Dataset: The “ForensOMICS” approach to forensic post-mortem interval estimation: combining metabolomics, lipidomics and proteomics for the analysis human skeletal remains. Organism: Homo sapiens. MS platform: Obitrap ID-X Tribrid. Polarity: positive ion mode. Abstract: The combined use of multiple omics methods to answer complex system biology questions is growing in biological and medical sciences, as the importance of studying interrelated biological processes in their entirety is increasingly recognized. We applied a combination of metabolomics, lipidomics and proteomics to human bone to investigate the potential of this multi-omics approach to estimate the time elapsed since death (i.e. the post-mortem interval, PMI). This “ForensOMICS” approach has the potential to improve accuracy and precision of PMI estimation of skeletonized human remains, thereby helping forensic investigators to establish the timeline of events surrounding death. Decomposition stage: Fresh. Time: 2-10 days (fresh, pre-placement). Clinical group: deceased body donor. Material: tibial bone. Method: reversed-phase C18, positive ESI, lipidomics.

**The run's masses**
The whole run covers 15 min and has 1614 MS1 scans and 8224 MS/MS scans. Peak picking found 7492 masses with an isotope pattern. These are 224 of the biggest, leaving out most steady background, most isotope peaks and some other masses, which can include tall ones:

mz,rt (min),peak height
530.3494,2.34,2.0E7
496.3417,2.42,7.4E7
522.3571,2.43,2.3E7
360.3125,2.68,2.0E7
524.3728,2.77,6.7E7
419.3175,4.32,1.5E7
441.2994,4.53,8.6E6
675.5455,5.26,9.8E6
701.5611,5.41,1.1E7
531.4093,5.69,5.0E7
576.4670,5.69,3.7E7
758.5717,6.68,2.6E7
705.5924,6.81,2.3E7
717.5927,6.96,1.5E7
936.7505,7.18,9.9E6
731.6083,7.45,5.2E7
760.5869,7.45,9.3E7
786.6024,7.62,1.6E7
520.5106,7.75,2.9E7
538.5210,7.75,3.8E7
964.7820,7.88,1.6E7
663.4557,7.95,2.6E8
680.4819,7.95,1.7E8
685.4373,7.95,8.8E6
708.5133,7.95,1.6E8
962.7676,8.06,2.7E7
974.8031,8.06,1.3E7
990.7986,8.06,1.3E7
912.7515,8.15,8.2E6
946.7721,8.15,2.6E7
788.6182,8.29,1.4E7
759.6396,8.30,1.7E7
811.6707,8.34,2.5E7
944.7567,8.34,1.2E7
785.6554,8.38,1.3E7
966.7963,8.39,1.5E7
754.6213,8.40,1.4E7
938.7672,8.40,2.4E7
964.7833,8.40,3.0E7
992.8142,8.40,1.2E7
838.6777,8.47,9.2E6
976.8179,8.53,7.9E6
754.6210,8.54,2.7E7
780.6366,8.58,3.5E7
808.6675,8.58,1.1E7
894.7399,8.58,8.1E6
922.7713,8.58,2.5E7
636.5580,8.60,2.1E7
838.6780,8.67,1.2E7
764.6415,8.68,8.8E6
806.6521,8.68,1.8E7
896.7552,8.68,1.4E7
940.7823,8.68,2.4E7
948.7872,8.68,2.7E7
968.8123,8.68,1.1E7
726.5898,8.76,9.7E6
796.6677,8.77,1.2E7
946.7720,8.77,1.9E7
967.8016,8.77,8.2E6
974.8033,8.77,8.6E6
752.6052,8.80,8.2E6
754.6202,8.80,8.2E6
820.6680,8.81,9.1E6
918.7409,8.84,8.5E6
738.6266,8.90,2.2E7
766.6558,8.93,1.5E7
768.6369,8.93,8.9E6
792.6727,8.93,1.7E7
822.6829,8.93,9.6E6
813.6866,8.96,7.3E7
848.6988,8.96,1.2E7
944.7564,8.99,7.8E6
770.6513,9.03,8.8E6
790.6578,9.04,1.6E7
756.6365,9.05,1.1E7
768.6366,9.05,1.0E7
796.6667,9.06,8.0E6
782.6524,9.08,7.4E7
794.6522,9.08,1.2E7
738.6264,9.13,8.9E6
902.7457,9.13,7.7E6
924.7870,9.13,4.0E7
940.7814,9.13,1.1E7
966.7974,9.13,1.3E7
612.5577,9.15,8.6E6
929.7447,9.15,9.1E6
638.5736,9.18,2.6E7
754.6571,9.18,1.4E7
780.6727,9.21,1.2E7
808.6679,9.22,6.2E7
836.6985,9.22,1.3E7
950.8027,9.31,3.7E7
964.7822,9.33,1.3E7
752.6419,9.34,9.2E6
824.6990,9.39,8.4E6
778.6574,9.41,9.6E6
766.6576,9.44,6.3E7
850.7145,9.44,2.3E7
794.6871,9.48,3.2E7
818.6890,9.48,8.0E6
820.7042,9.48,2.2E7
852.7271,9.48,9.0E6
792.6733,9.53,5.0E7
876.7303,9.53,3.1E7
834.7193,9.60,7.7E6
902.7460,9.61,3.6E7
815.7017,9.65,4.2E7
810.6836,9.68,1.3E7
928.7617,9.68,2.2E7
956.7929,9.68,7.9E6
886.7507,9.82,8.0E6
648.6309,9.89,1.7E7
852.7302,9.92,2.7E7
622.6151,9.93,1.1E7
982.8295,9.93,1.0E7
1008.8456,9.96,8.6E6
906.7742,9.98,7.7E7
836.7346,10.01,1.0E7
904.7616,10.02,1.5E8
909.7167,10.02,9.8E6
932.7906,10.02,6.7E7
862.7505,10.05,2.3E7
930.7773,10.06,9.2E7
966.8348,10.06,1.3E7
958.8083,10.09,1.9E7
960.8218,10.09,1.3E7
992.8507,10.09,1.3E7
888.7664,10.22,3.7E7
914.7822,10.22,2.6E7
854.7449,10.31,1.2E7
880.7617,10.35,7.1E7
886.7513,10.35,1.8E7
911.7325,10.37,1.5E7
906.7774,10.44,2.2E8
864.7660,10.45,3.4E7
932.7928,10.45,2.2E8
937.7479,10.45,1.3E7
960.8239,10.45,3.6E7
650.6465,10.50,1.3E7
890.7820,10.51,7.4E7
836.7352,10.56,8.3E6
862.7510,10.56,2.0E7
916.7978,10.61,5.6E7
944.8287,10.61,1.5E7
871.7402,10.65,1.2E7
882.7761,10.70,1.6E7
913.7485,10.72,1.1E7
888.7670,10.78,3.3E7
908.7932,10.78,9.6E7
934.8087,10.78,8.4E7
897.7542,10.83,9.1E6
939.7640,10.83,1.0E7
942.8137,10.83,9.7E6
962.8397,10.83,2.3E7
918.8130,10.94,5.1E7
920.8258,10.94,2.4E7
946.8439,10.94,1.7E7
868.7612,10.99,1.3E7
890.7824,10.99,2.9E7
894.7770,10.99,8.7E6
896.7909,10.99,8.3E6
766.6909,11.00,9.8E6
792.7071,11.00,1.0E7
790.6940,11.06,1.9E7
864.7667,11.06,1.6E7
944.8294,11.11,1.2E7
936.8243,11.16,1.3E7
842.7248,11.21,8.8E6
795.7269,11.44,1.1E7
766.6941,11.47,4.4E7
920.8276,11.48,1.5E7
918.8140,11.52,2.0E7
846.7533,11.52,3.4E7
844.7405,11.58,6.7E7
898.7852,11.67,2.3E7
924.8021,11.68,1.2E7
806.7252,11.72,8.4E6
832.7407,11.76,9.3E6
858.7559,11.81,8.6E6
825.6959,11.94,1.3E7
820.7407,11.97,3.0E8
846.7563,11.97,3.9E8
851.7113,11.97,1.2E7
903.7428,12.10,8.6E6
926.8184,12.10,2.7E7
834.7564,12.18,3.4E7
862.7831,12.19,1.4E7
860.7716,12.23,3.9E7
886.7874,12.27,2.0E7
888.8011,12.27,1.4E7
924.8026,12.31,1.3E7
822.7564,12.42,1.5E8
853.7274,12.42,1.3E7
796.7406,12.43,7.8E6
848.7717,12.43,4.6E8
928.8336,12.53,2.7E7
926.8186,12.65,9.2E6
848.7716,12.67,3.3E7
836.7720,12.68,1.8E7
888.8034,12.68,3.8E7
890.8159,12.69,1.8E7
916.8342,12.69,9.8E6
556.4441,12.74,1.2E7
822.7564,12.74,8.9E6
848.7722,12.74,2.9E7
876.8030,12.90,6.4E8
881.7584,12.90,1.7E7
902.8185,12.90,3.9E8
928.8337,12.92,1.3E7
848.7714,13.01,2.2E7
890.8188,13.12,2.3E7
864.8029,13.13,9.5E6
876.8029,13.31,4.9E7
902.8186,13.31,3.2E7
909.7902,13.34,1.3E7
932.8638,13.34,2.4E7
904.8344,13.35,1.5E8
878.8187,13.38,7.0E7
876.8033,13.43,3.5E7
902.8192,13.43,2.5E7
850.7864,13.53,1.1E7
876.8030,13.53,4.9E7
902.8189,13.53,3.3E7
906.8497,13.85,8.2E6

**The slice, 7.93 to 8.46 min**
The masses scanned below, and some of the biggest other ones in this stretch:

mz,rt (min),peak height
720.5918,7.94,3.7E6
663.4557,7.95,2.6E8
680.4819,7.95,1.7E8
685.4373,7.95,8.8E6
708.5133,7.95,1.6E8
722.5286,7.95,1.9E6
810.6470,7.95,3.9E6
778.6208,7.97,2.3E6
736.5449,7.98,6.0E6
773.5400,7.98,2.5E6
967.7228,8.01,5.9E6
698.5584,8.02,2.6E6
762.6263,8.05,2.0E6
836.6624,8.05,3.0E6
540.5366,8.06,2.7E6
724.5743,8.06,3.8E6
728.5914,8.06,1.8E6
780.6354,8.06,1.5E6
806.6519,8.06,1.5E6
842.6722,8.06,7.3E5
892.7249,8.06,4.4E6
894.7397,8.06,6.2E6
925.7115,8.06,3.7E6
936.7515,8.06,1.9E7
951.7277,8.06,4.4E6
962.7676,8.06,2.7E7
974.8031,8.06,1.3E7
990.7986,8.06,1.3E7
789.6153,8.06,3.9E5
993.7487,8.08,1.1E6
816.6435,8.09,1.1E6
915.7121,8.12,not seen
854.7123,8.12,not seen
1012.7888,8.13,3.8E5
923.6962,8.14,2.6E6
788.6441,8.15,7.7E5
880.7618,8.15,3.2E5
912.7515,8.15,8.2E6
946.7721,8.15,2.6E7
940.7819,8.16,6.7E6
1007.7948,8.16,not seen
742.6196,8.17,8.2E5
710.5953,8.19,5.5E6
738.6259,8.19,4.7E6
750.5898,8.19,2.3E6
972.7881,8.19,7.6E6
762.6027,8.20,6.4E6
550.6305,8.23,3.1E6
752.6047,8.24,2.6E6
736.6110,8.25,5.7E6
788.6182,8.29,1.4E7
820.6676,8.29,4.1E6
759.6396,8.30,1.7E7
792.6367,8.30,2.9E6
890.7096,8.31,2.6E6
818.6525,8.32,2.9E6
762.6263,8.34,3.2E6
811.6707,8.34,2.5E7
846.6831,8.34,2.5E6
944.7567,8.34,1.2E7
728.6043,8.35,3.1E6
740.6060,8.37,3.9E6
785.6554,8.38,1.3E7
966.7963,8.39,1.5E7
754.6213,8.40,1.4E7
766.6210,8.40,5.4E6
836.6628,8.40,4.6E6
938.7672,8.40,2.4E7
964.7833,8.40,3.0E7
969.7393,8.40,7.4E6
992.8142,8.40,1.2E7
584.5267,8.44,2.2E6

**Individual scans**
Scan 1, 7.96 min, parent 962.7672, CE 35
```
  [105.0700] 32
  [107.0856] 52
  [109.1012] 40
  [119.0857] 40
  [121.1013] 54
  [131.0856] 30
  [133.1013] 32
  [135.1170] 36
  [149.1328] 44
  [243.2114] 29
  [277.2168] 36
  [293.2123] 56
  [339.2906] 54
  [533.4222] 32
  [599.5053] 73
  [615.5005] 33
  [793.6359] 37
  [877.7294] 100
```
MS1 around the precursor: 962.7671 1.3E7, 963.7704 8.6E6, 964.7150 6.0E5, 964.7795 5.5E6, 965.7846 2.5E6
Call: Fragments with one fitting formula: 149.1328 C11H17+, 135.1170 C10H15+, 131.0856 C10H11+, 121.1013 C9H13+, 119.0857 C9H11+, 109.1012 C8H13+, 107.0856 C8H11+, 105.0700 C8H9+. No confident formula. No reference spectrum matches.

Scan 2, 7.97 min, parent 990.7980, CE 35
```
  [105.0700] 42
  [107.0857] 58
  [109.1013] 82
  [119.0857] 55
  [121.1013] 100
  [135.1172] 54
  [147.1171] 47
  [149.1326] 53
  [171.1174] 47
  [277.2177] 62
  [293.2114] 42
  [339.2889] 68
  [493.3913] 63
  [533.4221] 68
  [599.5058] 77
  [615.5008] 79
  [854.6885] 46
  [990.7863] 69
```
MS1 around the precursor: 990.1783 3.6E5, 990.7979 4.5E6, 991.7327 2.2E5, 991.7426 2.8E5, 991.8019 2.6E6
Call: Fragments with one fitting formula: 171.1174 C13H15+, 149.1326 C11H17+, 147.1171 C11H15+, 135.1172 C10H15+, 121.1013 C9H13+, 119.0857 C9H11+, 109.1013 C8H13+, 107.0857 C8H11+, 105.0700 C8H9+. No confident formula. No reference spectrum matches.

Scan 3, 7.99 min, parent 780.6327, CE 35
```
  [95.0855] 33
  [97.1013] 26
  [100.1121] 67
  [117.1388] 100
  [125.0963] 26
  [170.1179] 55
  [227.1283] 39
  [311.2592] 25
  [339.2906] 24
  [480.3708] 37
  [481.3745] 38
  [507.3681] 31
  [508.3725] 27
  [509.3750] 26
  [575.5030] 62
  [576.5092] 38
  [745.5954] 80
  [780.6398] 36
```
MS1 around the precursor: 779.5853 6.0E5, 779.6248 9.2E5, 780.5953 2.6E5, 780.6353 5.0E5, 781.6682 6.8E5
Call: Best ion formula, uncertain: C46H86NO8+.
Fragment ions:
95.0855 C7H11+
97.1013 C7H13+
125.0963 C8H13O+
170.1179 C9H16NO2+
227.1283 C12H19O4+
311.2592 C19H35O3+
339.2906 C21H39O3+
480.3708 C28H50NO5+
481.3745 C25H53O8+
507.3681 C30H51O6+
575.5030 C37H67O4+
745.5954 C46H81O7+ loss of H2O + NH3
780.6398 C46H86NO8+ precursor

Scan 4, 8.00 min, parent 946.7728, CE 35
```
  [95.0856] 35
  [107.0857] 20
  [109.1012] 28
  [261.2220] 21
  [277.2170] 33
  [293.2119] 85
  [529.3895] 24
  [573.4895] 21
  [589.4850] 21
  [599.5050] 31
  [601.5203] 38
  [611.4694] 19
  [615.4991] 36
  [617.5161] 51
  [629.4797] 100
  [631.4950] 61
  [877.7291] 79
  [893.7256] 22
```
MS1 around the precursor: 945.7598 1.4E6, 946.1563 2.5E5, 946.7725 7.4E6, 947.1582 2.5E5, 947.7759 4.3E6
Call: Best ion formula, uncertain: C57H104NO9+.
Fragment ions:
95.0856 C7H11+
107.0857 C8H11+
109.1012 C8H13+
261.2220 C18H29O+
277.2170 C18H29O2+
293.2119 C18H29O3+
529.3895 C33H53O5+
573.4895 C37H65O4+
589.4850 C37H65O5+
599.5050 C39H67O4+
601.5203 C39H69O4+
615.4991 C39H67O5+
617.5161 C39H69O5+
629.4797 C39H65O6+
631.4950 C39H67O6+
893.7256 C57H97O7+ loss of 2 H2O + NH3

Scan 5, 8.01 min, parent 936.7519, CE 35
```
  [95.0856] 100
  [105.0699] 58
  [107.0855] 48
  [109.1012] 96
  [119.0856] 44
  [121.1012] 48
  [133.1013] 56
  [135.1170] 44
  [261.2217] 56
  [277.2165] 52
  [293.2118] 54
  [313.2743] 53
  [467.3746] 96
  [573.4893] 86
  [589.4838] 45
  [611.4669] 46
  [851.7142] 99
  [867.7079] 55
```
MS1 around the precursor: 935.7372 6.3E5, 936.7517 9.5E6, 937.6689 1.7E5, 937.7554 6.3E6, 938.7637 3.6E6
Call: Fragments with one fitting formula: 135.1170 C10H15+, 121.1012 C9H13+, 119.0856 C9H11+, 109.1012 C8H13+, 107.0855 C8H11+, 105.0699 C8H9+, 95.0856 C7H11+. No confident formula. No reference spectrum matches.

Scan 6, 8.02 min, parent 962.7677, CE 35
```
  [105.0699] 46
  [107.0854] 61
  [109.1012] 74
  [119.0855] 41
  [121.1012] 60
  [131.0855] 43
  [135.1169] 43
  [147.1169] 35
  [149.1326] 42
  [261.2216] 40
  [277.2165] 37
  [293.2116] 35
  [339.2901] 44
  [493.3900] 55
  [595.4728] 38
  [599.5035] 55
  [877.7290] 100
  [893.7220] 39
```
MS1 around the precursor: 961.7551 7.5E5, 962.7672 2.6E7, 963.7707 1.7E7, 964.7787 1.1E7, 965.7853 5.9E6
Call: Fragments with one fitting formula: 149.1326 C11H17+, 147.1169 C11H15+, 135.1169 C10H15+, 131.0855 C10H11+, 121.1012 C9H13+, 119.0855 C9H11+, 109.1012 C8H13+, 107.0854 C8H11+, 105.0699 C8H9+. No confident formula. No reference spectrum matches.

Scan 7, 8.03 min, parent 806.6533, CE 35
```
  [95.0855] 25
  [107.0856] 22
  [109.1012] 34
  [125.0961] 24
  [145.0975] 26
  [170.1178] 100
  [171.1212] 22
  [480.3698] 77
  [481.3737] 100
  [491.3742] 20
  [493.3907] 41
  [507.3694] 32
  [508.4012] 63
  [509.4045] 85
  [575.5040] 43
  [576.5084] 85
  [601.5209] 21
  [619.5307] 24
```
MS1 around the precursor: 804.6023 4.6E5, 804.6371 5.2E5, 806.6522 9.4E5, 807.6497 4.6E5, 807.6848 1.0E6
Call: Best ion formula, uncertain: C48H88NO8+. A better scan would help confirm this.
Fragment ions:
95.0855 C7H11+
107.0856 C8H11+
109.1012 C8H13+
125.0961 C8H13O+
170.1178 C9H16NO2+
480.3698 C28H50NO5+
481.3737 C25H53O8+
491.3742 C30H51O5+
493.3907 C30H53O5+
507.3694 C30H51O6+
508.4012 C30H54NO5+
509.4045 C27H57O8+
575.5040 C37H67O4+
601.5209 C39H69O4+
619.5307 C39H71O5+ loss of C9H17NO3

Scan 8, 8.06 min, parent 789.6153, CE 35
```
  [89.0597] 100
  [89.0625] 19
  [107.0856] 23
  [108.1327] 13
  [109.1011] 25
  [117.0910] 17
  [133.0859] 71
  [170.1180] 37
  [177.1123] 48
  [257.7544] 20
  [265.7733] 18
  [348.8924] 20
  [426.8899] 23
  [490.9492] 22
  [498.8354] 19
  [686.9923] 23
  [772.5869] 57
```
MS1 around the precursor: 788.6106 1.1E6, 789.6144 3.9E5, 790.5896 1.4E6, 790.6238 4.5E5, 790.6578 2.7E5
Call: Best ion formula, uncertain: C40H86NO13+. What was isolated is the M+1 isotope of that ion.

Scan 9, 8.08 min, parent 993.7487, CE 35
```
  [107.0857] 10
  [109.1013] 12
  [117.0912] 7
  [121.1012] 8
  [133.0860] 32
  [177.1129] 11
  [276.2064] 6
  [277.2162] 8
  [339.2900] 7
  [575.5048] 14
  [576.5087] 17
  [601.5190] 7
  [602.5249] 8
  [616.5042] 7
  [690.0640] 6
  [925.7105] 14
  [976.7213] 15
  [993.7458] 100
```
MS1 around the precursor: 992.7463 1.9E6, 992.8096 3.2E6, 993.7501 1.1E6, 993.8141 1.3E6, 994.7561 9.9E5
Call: Losses from the precursor: NH3 to 976.7213. Fragments with one fitting formula: 121.1012 C9H13+, 117.0912 C6H13O2+, 109.1013 C8H13+, 107.0857 C8H11+. No confident formula. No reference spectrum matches. The spectrum may be mixed.

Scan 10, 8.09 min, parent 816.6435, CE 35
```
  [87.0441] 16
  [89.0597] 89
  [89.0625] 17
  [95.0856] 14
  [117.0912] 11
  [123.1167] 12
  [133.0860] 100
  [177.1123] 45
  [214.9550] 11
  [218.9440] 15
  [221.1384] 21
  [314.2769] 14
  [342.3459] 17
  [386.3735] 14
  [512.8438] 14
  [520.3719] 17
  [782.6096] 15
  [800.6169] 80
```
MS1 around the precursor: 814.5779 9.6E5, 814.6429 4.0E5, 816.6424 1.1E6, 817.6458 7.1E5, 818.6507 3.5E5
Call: Likely formula C42H86O13 ([M+NH4]+, ion C42H90NO13+).
Candidates for C42H86O13 [M+NH4]+, with the chance of each:
CCCCCCCCCCCCCCCCCCOCCOCCOCCOCCOCCOCCOCCOCCOCCOCCOCCOCCO: 0.50
CCCCCCCCC(CCCCCCCC)COCCOCCOCCOCCOCCOCCOCCOCCOCCOCCOCCOCCO: 0.03
none of these: 0.47
Fragment ions:
87.0441 C4H7O2+
89.0597 C4H9O2+
95.0856 C7H11+
117.0912 C6H13O2+
123.1167 C9H15+
177.1123 C8H17O4+
221.1384 C10H21O5+

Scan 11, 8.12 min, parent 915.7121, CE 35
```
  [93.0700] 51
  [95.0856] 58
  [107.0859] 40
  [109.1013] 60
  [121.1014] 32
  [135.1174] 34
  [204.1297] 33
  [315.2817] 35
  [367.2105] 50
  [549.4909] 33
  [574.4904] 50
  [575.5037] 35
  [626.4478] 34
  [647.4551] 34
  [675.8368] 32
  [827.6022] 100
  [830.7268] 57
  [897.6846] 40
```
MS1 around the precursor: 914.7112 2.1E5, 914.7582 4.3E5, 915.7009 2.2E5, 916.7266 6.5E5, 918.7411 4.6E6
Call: Fragments with one fitting formula: 135.1174 C10H15+, 121.1014 C9H13+, 109.1013 C8H13+, 107.0859 C8H11+, 95.0856 C7H11+, 93.0700 C7H9+. No confident formula. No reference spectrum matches.

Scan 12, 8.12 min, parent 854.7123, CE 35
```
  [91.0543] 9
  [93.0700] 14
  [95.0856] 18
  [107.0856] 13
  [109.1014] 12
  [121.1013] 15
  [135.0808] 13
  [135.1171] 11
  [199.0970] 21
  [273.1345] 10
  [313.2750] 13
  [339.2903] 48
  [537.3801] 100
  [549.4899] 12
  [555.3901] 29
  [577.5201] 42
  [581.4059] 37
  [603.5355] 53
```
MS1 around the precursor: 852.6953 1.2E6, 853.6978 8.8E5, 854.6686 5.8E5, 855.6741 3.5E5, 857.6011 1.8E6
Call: Best ion formula, uncertain: C50H96NO9+.
Fragment ions:
91.0543 C7H7+
93.0700 C7H9+
95.0856 C7H11+
107.0856 C8H11+
109.1014 C8H13+
121.1013 C9H13+
135.0808 C9H11O+
135.1171 C10H15+
199.0970 C10H15O4+
273.1345 C13H21O6+
313.2750 C19H37O3+
339.2903 C21H39O3+
549.4899 C35H65O4+
555.3901 C31H55O8+
577.5201 C37H69O4+
603.5355 C39H71O4+

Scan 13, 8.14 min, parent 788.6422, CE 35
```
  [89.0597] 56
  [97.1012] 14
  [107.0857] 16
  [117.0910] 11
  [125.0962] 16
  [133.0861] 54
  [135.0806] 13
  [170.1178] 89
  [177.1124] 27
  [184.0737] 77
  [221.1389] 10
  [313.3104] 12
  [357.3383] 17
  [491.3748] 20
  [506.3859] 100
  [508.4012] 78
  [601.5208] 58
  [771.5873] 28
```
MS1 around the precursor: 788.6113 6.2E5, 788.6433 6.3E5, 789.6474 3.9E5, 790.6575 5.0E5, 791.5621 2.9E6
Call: Fragments with one fitting formula: 170.1178 C9H16NO2+, 135.0806 C9H11O+, 125.0962 C8H13O+, 117.0910 C6H13O2+, 107.0857 C8H11+, 97.1012 C7H13+, 89.0597 C4H9O2+. No confident formula. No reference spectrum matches.

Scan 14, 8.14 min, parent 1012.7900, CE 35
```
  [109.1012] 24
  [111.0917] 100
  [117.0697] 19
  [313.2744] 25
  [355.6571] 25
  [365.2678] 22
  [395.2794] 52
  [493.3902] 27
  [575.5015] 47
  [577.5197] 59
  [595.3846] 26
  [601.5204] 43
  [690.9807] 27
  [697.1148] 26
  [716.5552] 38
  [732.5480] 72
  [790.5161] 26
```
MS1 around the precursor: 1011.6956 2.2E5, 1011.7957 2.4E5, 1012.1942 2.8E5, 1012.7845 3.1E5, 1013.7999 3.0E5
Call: Fragments with one fitting formula: 117.0697 C9H9+, 111.0917 C6H11N2+, 109.1012 C8H13+. No confident formula. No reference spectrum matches.

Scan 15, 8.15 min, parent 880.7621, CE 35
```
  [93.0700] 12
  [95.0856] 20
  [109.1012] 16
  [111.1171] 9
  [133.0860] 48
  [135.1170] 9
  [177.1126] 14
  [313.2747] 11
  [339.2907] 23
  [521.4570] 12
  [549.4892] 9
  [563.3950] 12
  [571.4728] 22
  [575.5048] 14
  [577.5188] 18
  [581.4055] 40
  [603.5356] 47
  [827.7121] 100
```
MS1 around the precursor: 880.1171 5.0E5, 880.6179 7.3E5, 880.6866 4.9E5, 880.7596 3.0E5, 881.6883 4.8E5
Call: Best ion formula, uncertain: C53H102NO8+. The spectrum may be mixed.
Fragment ions:
93.0700 C7H9+
95.0856 C7H11+
109.1012 C8H13+
111.1171 C8H15+
135.1170 C10H15+
313.2747 C19H37O3+
339.2907 C21H39O3+
521.4570 C33H61O4+
549.4892 C35H65O4+
575.5048 C37H67O4+
577.5188 C37H69O4+
603.5356 C39H71O4+
827.7121 C53H95O6+ loss of 2 H2O + NH3

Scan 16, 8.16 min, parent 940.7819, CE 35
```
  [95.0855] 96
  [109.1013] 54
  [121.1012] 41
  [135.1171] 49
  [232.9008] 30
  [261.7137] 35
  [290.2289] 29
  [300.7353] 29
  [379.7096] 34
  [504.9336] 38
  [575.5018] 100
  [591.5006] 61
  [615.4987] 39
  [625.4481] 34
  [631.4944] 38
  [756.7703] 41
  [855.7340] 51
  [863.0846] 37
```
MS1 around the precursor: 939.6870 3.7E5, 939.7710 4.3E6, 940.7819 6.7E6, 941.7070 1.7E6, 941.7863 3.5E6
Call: Fragments with one fitting formula: 135.1171 C10H15+, 121.1012 C9H13+, 109.1013 C8H13+, 95.0855 C7H11+. No confident formula. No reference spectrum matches.

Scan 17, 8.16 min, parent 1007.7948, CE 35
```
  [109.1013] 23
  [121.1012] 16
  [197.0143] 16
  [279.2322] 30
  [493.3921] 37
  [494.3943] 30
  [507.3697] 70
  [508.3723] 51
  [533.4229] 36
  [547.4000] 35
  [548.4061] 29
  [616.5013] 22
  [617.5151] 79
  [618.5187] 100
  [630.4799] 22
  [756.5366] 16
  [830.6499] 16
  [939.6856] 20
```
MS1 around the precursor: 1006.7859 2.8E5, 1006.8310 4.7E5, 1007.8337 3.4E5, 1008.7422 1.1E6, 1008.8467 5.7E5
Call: Fragments with one fitting formula: 121.1012 C9H13+, 109.1013 C8H13+. No confident formula. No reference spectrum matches.

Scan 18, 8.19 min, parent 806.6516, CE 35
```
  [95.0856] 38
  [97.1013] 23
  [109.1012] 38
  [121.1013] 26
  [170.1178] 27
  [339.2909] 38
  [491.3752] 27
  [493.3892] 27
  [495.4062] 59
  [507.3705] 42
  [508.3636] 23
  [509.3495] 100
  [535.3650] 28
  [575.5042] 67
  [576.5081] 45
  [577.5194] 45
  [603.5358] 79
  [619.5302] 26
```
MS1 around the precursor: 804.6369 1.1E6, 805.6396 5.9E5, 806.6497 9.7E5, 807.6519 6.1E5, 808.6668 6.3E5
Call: Best ion formula, uncertain: C48H88NO8+.
Fragment ions:
95.0856 C7H11+
97.1013 C7H13+
109.1012 C8H13+
121.1013 C9H13+
170.1178 C9H16NO2+
339.2909 C21H39O3+
491.3752 C30H51O5+
493.3892 C30H53O5+
495.4062 C30H55O5+
507.3705 C30H51O6+
508.3636 C29H50NO6+
509.3495 C29H49O7+
535.3650 C31H51O7+
575.5042 C37H67O4+
577.5194 C37H69O4+
603.5358 C39H71O4+
619.5302 C39H71O5+ loss of C9H17NO3

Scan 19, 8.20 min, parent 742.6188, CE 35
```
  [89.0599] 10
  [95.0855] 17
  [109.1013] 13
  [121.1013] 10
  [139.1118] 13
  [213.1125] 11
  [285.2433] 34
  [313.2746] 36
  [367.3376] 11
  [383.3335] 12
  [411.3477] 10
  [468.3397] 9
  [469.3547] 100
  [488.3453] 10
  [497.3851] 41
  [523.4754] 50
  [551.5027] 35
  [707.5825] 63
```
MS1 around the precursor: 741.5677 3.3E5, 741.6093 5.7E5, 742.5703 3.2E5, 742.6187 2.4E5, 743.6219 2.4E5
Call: Best ion formula, uncertain: C43H84NO8+. The spectrum may be mixed.
Fragment ions:
95.0855 C7H11+
109.1013 C8H13+
121.1013 C9H13+
139.1118 C9H15O+
213.1125 C11H17O4+
285.2433 C17H33O3+
313.2746 C19H37O3+
367.3376 C27H43+
411.3477 C25H47O4+
469.3547 C27H49O6+
497.3851 C29H53O6+
551.5027 C35H67O4+ loss of C8H17NO4
707.5825 C43H79O7+ loss of H2O + NH3

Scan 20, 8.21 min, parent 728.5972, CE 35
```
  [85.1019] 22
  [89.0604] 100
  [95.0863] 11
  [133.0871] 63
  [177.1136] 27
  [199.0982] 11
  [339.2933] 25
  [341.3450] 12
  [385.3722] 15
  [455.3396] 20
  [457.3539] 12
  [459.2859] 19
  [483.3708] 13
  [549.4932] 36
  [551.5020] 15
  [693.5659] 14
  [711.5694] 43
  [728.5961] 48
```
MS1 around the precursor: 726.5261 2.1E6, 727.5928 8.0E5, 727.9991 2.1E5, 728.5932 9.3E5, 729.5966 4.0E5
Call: Losses from the precursor: NH3 to 711.5694. Fragments with one fitting formula: 95.0863 C7H11+, 89.0604 C4H9O2+, 85.1019 C6H13+. No confident formula. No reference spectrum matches.

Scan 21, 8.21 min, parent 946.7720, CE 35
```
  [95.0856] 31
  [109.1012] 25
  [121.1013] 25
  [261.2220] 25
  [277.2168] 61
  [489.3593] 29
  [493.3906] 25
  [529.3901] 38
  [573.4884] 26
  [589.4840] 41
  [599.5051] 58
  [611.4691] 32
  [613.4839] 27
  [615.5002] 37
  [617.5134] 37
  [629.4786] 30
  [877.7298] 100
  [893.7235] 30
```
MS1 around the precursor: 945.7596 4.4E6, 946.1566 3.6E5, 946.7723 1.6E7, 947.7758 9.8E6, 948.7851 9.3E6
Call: Best ion formula, uncertain: C57H104NO9+.
Fragment ions:
95.0856 C7H11+
109.1012 C8H13+
121.1013 C9H13+
261.2220 C18H29O+
277.2168 C18H29O2+
489.3593 C30H49O5+
493.3906 C30H53O5+
529.3901 C33H53O5+
573.4884 C37H65O4+
589.4840 C37H65O5+
599.5051 C39H67O4+
613.4839 C39H65O5+
615.5002 C39H67O5+
617.5134 C39H69O5+
629.4786 C39H65O6+
893.7235 C57H97O7+ loss of 2 H2O + NH3

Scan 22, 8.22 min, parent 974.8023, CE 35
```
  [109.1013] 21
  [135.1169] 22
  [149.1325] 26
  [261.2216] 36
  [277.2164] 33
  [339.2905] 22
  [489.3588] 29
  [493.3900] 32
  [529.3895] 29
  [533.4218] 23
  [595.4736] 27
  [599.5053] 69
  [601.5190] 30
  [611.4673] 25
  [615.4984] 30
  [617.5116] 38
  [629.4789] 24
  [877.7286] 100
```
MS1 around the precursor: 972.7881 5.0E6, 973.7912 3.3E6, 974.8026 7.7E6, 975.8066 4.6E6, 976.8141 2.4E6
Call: Fragments with one fitting formula: 149.1325 C11H17+, 135.1169 C10H15+, 109.1013 C8H13+. No confident formula. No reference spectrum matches.

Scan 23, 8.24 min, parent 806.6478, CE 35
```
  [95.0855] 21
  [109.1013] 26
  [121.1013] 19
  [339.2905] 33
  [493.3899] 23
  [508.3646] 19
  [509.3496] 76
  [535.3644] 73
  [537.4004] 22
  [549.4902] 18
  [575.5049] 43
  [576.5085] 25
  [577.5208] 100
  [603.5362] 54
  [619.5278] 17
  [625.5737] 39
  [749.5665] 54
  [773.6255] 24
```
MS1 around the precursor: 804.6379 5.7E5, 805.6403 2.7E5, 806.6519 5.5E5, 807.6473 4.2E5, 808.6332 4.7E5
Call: Best ion formula, uncertain: C48H88NO8+.
Fragment ions:
95.0855 C7H11+
109.1013 C8H13+
121.1013 C9H13+
339.2905 C21H39O3+
493.3899 C30H53O5+
508.3646 C29H50NO6+
509.3496 C29H49O7+
535.3644 C31H51O7+
549.4902 C35H65O4+
575.5049 C37H67O4+
577.5208 C37H69O4+
603.5362 C39H71O4+
619.5278 C39H71O5+ loss of C9H17NO3
625.5737 C46H73+

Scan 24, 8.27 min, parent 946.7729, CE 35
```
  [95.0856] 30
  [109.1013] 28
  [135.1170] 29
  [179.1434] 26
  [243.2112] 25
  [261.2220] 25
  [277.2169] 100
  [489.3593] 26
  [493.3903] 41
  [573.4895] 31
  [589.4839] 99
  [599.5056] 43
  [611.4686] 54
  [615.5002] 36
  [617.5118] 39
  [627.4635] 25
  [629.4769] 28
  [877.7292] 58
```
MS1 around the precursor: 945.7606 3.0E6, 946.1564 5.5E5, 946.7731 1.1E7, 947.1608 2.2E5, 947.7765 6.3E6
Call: Best ion formula, uncertain: C57H104NO9+.
Fragment ions:
95.0856 C7H11+
109.1013 C8H13+
135.1170 C10H15+
179.1434 C12H19O+
243.2112 C18H27+
261.2220 C18H29O+
277.2169 C18H29O2+
489.3593 C30H49O5+
493.3903 C30H53O5+
573.4895 C37H65O4+
589.4839 C37H65O5+
599.5056 C39H67O4+
615.5002 C39H67O5+
629.4769 C39H65O6+

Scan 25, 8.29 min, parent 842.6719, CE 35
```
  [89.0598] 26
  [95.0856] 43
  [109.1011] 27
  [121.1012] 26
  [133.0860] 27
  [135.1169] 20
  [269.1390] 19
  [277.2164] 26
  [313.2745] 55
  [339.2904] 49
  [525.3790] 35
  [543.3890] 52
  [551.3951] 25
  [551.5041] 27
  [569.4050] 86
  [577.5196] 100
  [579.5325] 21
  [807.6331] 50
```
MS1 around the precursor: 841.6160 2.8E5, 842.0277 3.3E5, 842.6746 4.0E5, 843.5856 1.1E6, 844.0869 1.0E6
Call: Losses from the precursor: H2O + NH3 to 807.6331. Fragments with one fitting formula: 135.1169 C10H15+, 121.1012 C9H13+, 109.1011 C8H13+, 95.0856 C7H11+, 89.0598 C4H9O2+. No confident formula. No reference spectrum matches. The spectrum may be mixed.

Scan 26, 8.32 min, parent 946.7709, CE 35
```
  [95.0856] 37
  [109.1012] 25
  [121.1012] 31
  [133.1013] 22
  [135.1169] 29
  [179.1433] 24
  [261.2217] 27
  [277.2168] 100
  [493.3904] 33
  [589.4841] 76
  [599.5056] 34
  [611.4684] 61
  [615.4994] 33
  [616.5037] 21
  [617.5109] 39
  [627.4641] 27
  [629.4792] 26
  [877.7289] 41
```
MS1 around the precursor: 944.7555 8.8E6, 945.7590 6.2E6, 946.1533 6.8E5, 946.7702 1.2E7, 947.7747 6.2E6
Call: Best ion formula, uncertain: C57H104NO9+.
Fragment ions:
95.0856 C7H11+
109.1012 C8H13+
121.1012 C9H13+
135.1169 C10H15+
179.1433 C12H19O+
261.2217 C18H29O+
277.2168 C18H29O2+
493.3904 C30H53O5+
589.4841 C37H65O5+
599.5056 C39H67O4+
615.4994 C39H67O5+
629.4792 C39H65O6+

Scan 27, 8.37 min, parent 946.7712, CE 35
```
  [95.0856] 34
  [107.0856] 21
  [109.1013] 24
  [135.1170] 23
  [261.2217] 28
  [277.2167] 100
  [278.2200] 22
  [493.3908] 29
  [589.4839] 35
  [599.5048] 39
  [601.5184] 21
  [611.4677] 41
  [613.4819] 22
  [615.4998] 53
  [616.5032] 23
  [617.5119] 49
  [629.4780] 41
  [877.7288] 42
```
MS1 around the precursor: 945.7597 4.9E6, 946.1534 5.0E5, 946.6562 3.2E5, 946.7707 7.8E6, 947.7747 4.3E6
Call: Best ion formula, uncertain: C57H104NO9+.
Fragment ions:
95.0856 C7H11+
107.0856 C8H11+
109.1013 C8H13+
135.1170 C10H15+
261.2217 C18H29O+
277.2167 C18H29O2+
493.3908 C30H53O5+
589.4839 C37H65O5+
599.5048 C39H67O4+
601.5184 C39H69O4+
613.4819 C39H65O5+
615.4998 C39H67O5+
617.5119 C39H69O5+
629.4780 C39H65O6+

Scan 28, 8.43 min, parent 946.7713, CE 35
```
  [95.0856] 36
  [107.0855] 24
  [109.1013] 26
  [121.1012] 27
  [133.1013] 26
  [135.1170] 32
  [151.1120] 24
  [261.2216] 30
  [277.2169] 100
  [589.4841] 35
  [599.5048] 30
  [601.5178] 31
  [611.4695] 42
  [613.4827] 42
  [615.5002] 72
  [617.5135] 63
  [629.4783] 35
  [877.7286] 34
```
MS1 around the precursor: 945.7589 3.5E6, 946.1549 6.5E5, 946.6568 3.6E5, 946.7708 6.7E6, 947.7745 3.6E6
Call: Best ion formula, uncertain: C57H104NO9+.
Fragment ions:
95.0856 C7H11+
107.0855 C8H11+
109.1013 C8H13+
121.1012 C9H13+
135.1170 C10H15+
151.1120 C10H15O+
261.2216 C18H29O+
277.2169 C18H29O2+
589.4841 C37H65O5+
599.5048 C39H67O4+
601.5178 C39H69O4+
613.4827 C39H65O5+
615.5002 C39H67O5+
617.5135 C39H69O5+
629.4783 C39H65O6+

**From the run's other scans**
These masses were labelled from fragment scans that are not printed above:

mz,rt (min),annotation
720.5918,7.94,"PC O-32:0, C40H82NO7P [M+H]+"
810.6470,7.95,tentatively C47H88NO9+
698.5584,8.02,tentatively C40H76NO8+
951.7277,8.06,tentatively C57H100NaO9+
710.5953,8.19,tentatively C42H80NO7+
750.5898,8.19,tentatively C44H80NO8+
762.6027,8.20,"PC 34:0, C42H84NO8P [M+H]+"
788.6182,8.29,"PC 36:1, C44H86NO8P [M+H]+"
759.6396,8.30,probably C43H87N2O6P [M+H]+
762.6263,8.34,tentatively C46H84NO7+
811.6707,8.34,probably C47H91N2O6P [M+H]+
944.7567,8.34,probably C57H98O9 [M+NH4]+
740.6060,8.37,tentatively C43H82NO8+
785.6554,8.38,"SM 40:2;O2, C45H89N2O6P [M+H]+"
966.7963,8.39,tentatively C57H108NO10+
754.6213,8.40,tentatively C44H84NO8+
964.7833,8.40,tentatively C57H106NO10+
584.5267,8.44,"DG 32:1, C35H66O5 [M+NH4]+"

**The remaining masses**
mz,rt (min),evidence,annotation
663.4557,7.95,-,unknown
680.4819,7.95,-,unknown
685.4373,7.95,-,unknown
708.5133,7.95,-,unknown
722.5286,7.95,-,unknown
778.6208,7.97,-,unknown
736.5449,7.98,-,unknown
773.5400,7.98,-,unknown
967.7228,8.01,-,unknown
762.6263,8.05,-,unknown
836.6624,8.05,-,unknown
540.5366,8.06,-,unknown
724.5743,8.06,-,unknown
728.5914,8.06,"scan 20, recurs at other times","unknown (perhaps background, or a peak's tail)"
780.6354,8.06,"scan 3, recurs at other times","tentatively C46H86NO8+ (perhaps background, or a peak's tail)"
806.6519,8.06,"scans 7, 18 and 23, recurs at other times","tentatively C48H88NO8+ (perhaps background, or a peak's tail)"
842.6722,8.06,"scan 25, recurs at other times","unknown (perhaps background, or a peak's tail)"
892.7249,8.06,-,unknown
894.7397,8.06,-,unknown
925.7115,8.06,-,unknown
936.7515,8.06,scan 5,unknown
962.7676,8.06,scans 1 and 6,unknown
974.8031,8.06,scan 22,unknown
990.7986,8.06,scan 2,unknown
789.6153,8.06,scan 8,perhaps an isotope peak of C40H86NO13+
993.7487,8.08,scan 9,unknown
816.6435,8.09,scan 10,probably C42H86O13 [M+NH4]+
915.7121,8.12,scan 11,unknown
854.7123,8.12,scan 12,"tentatively C50H96NO9+ (not in the survey scan, so doubtful)"
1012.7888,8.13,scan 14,unknown
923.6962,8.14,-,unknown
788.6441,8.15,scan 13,unknown
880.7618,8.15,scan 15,tentatively C53H102NO8+ (the spectrum may be mixed)
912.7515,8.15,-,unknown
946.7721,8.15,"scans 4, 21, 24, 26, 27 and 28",tentatively C57H104NO9+
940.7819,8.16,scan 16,unknown
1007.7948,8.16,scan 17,unknown
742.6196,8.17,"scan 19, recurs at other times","tentatively C43H84NO8+ (the spectrum may be mixed) (perhaps background, or a peak's tail)"
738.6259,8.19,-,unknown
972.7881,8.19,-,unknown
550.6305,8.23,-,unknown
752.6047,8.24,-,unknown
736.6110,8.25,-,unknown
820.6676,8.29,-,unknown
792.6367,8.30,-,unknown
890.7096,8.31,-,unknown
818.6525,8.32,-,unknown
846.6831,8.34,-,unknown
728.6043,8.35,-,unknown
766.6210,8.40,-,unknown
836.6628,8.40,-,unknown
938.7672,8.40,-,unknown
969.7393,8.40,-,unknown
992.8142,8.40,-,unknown